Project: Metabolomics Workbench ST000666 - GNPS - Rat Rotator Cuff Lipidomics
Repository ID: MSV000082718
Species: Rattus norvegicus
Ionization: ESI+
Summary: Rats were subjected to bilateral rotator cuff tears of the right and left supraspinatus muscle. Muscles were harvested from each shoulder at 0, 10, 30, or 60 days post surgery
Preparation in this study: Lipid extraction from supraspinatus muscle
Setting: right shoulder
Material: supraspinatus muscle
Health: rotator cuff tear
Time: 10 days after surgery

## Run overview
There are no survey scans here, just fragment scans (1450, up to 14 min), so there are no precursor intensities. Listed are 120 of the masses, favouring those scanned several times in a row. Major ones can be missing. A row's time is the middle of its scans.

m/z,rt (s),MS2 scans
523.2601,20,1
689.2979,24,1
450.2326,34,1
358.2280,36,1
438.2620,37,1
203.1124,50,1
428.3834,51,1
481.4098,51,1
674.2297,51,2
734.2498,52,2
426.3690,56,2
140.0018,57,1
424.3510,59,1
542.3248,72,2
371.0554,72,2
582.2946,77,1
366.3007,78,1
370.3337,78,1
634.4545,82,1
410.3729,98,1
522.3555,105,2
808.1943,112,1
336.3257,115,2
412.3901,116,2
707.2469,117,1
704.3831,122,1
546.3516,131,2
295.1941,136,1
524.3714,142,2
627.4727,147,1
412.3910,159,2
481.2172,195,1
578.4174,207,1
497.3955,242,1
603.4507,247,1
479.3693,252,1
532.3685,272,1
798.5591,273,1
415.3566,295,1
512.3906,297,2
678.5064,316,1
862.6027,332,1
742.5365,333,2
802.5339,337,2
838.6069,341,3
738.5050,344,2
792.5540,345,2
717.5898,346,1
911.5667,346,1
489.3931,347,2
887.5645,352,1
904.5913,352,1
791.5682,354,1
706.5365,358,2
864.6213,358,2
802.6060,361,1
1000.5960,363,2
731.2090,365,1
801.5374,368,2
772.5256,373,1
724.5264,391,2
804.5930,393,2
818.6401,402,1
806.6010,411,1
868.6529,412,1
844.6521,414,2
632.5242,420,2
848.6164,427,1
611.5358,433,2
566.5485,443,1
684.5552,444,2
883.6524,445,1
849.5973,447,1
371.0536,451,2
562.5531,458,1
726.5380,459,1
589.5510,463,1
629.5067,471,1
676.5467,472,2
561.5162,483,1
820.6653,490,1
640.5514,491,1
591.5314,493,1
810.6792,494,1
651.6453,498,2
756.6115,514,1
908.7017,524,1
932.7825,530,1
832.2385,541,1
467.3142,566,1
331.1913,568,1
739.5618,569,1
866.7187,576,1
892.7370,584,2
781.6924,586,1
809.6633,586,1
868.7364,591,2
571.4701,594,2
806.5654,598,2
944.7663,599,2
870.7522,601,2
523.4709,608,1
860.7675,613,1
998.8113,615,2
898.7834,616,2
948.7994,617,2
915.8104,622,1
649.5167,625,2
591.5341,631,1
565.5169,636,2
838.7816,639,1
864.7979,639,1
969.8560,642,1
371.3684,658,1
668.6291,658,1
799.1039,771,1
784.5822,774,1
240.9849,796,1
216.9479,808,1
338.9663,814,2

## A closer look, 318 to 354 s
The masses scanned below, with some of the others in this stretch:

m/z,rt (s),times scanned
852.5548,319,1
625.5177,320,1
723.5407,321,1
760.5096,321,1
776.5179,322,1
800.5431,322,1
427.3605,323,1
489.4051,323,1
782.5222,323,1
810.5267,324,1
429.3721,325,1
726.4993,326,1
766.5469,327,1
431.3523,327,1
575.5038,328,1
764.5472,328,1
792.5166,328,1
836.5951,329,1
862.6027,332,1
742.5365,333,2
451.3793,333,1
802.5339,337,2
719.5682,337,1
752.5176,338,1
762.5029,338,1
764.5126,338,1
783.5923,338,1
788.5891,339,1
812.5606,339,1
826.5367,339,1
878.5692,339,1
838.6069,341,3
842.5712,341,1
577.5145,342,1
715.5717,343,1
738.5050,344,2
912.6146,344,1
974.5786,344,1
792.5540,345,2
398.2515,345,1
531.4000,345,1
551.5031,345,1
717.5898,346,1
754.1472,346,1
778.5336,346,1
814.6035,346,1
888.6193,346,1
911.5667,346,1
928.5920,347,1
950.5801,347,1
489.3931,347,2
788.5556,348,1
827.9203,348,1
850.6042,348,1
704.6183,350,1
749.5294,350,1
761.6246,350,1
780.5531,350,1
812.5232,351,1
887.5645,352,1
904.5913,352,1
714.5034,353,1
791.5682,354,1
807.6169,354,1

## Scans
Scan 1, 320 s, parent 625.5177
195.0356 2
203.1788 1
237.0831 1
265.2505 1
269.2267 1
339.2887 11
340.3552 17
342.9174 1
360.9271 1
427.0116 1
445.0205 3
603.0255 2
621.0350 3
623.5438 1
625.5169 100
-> Ion formula probably C41H69O4+. A better scan would help confirm this.

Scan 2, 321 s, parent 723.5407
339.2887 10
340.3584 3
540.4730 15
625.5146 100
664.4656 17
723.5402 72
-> Ion formula C39H77N2NaO6P+; adduct and structure open.

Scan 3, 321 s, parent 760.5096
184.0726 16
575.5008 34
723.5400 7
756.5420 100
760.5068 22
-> PS 34:2, C40H74NO10P, [M+H]+; phosphatidylserine by its class-specific fragments.
Peak assignments: 575.5008 C37H67O4+ | 760.5068 C40H75NO10P+ precursor

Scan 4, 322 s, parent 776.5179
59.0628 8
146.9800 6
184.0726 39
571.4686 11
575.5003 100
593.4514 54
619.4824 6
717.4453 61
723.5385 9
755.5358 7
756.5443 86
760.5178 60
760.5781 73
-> Lipid PC 34:4 (C42H76NO8P, [M+Na]+); chains and positions are not fixed.
Peak assignments: 571.4686 C35H64NaO4+ | 575.5003 C35H68NaO4+ | 717.4453 C39H67NaO8P+ (C3H9N lost)

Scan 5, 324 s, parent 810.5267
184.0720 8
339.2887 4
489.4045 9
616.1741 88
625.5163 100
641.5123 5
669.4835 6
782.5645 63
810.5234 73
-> Fragments are those of a phosphatidylserine. Mass fits PS 38:5, C44H76NO10P, as [M+H]+. Sum composition; the individual chains are not resolved.
Peak assignments: 339.2887 C21H39O3+ | 489.4045 C28H58O4P+ | 669.4835 C38H70O7P+ | 810.5234 C44H77NO10P+ precursor

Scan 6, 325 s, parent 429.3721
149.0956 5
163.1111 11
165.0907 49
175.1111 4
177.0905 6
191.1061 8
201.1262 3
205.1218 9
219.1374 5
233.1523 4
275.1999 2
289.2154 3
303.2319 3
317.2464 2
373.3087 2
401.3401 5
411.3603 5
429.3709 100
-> Ion formula C29H49O2+; adduct and structure open. Likely class: Prenol lipids.
Peak assignments: 149.0956 C10H13O+ | 163.1111 C11H15O+ | 165.0907 C10H13O2+ | 175.1111 C12H15O+ | 177.0905 C11H13O2+ | 191.1061 C12H15O2+ | 205.1218 C13H17O2+ | 219.1374 C14H19O2+ | 275.1999 C18H27O2+ | 289.2154 C19H29O2+ | 303.2319 C20H31O2+ | 317.2464 C21H33O2+ | 373.3087 C25H41O2+ (C4H8 lost) | 401.3401 C27H45O2+ (C2H4 lost) | 411.3603 C29H47O+ (H2O lost) | 429.3709 C29H49O2+ precursor

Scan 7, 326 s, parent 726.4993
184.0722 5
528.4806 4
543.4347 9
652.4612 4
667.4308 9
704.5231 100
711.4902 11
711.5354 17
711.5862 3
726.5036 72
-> Ion formula probably C38H74NNaO8P+. Much of the strong signal is not assigned to this ion.

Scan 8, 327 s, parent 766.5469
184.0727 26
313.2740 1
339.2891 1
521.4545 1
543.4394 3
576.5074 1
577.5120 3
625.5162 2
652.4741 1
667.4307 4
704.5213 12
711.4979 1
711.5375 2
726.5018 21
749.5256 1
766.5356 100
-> Ion formula probably C40H79NO10P+. The selected precursor is its M+2 isotope peak.

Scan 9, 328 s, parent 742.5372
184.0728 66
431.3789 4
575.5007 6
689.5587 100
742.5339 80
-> Ion formula probably C41H77NO8P+.

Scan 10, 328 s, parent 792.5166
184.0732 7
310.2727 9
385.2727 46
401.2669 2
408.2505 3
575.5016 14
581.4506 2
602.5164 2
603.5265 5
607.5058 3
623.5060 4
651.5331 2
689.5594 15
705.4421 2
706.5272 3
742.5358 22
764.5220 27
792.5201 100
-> Tentatively the lipid PS O-38:7 (C44H74NO9P, [M+H]+).
Peak assignments: 184.0732 C5H15NO4P+ | 310.2727 C19H36NO2+ | 408.2505 C19H39NO6P+ | 575.5016 C37H67O4+ | 623.5060 C41H67O4+ | 651.5331 C43H71O4+ | 689.5594 C42H75NO6+• | 764.5220 C43H75NO8P+ (CO lost) | 792.5201 C44H75NO9P+ precursor

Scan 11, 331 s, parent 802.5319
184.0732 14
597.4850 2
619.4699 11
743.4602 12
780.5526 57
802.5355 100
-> Ion formula probably C44H78NNaO8P+.

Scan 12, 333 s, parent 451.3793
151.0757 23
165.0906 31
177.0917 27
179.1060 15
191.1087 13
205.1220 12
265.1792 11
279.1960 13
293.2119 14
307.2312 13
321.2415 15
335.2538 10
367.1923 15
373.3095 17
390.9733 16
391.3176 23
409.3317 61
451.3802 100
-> Ranked ion formulas (unconfirmed): C28H51O4+ 0.36.

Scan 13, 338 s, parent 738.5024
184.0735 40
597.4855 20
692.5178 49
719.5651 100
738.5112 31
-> Ion formula probably C41H73NO8P+.

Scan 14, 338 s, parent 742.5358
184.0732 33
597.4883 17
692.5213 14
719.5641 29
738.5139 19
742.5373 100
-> Ion formula probably C41H77NO8P+. A better scan would help confirm this.
Peak assignments: 184.0732 C5H15NO4P+ | 692.5213 C37H75NO8P+ (C4H2 lost) | 742.5373 C41H77NO8P+ precursor

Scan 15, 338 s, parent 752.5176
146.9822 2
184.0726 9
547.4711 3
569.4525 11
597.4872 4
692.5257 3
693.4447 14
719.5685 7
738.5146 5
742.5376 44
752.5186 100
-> Ion formula probably C42H75NO8P+. A better scan would help confirm this.

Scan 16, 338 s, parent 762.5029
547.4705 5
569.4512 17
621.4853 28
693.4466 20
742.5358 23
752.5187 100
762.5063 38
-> Ion formula probably C43H73NO8P+. Much of the strong signal is not assigned to this ion.

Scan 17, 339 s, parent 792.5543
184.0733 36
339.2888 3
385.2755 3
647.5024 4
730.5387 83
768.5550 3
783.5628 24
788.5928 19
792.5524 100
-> Ion formula probably C45H79NO8P+.

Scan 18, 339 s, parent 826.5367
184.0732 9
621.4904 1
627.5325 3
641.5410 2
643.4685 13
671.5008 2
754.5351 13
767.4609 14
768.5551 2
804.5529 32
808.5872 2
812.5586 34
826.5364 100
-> Ion formula probably C46H78NNaO8P+. A better scan would help confirm this.

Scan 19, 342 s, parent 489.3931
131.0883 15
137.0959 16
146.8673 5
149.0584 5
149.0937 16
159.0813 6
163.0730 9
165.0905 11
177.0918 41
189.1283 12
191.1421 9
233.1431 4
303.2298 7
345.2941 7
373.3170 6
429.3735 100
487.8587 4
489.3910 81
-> Ion formula C31H53O4+; adduct and structure open. Likely class: Prenol lipids.
Peak assignments: 137.0959 C9H13O+ | 159.0813 C11H11O+ | 165.0905 C10H13O2+ | 177.0918 C11H13O2+ | 189.1283 C13H17O+ | 191.1421 C13H19O+ | 429.3735 C29H49O2+ (C2H4O2 lost) | 489.3910 C31H53O4+ precursor

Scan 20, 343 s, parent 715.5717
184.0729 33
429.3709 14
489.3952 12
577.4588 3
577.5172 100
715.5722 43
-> Ion formula probably C40H80N2O6P+.

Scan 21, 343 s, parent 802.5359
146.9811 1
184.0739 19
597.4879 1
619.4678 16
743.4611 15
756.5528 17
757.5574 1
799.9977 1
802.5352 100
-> Ion formula probably C44H78NNaO8P+. Likely class: Glycerophospholipids.
Peak assignments: 146.9811 C2H5NaO4P+ | 743.4611 C41H69NaO8P+ (C3H9N lost) | 802.5352 C44H78NNaO8P+ precursor

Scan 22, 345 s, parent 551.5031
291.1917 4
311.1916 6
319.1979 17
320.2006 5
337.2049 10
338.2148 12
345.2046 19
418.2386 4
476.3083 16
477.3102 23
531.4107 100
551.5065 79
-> Ion formula probably C36H63N4+. Much of the strong signal is not assigned to this ion.

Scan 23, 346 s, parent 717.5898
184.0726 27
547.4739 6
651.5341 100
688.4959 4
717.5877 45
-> Tentatively the lipid SM 35:1;O2 (C40H81N2O6P, [M+H]+).
Peak assignments: 184.0726 C5H15NO4P+ | 651.5341 C39H74NO4P+• | 717.5877 C40H82N2O6P+ precursor

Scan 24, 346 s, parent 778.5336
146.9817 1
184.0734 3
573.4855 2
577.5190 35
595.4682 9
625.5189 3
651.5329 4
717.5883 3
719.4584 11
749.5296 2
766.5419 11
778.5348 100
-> Lipid PC 34:3 (C42H78NO8P, [M+Na]+); chains and positions are not fixed.

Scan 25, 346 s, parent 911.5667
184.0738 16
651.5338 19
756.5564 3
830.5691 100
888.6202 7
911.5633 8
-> Ion formula probably C49H84O13P+. A better scan would help confirm this.

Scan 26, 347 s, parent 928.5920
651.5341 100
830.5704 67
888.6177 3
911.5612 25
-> Ion formula C49H87NO13P+; adduct and structure open. Likely class: Glycerophospholipids.
Peak assignments: 830.5704 C48H81NO8P+ | 911.5612 C49H84O13P+ (NH3 lost)

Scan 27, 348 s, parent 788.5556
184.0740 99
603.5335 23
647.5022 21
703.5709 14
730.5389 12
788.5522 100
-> Lipid: PC O-38:8 (C46H78NO7P, [M+H]+).
Peak assignments: 184.0740 C5H15NO4P+ | 603.5335 C39H71O4+ | 703.5709 C43H78NO4P+• | 788.5522 C46H79NO7P+ precursor

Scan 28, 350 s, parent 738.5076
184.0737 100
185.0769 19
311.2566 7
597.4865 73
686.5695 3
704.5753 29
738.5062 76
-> Ion formula C41H73NO8P+; adduct and structure open.

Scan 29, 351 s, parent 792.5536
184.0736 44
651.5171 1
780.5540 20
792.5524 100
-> Ion formula probably C45H79NO8P+. Likely class: Glycerophospholipids.
Peak assignments: 184.0736 C5H15NO4P+ | 792.5524 C45H79NO8P+ precursor

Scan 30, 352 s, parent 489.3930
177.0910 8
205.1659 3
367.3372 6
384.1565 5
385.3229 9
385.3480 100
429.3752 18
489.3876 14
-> Ion formula probably C31H53O4+.
Peak assignments: 177.0910 C11H13O2+ | 367.3372 C27H43+ | 385.3480 C27H45O+ | 429.3752 C29H49O2+ (C2H4O2 lost)

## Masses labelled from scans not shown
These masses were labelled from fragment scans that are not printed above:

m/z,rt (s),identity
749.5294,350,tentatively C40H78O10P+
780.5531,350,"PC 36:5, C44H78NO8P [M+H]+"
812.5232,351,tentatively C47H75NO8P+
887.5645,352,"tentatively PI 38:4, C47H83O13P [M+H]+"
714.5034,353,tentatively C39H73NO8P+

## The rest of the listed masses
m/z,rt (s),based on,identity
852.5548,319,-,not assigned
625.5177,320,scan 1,tentatively C41H69O4+
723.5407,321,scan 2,probably C39H77N2NaO6P+
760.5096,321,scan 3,"PS 34:2, C40H74NO10P [M+H]+"
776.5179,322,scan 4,"PC 34:4, C42H76NO8P [M+Na]+"
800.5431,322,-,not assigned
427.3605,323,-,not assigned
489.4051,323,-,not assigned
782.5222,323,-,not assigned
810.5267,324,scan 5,"PS 38:5, C44H76NO10P [M+H]+"
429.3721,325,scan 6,C29H49O2+
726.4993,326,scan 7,tentatively C38H74NNaO8P+ (the spectrum may be mixed)
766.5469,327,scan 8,perhaps an isotope peak of C40H79NO10P+
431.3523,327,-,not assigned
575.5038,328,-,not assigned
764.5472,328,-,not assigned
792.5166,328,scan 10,"tentatively PS O-38:7, C44H74NO9P [M+H]+"
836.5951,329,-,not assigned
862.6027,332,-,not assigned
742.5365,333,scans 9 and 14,tentatively C41H77NO8P+
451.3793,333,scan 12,not assigned
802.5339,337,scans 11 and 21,tentatively C44H78NNaO8P+
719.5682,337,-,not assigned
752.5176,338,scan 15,tentatively C42H75NO8P+
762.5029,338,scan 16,tentatively C43H73NO8P+ (the spectrum may be mixed)
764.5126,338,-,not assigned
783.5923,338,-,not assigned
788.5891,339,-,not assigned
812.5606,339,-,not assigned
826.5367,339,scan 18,tentatively C46H78NNaO8P+
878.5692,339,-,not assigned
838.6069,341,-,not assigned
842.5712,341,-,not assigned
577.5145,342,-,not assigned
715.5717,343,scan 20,tentatively C40H80N2O6P+
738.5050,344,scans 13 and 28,tentatively C41H73NO8P+
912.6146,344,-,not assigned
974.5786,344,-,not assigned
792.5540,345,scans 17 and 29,tentatively C45H79NO8P+
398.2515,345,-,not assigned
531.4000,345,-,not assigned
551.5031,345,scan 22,tentatively C36H63N4+ (the spectrum may be mixed)
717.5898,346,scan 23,"tentatively SM 35:1;O2, C40H81N2O6P [M+H]+"
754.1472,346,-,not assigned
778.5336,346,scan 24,"PC 34:3, C42H78NO8P [M+Na]+"
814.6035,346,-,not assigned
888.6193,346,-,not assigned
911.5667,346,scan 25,tentatively C49H84O13P+
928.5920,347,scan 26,C49H87NO13P+
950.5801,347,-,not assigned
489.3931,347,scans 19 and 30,C31H53O4+
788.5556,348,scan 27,"PC O-38:8, C46H78NO7P [M+H]+"
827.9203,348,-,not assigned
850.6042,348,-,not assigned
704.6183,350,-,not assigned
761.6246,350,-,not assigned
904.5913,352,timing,probably [M+NH4]+ of the molecule that gives 887.5645 (tentatively PI 38:4)
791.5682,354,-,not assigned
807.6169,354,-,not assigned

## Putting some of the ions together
- At 352 s, 2 masses probably come from one molecule, tentatively PI 38:4 (C47H83O13P): 887.5645 [M+H]+ and 904.5913 [M+NH4]+.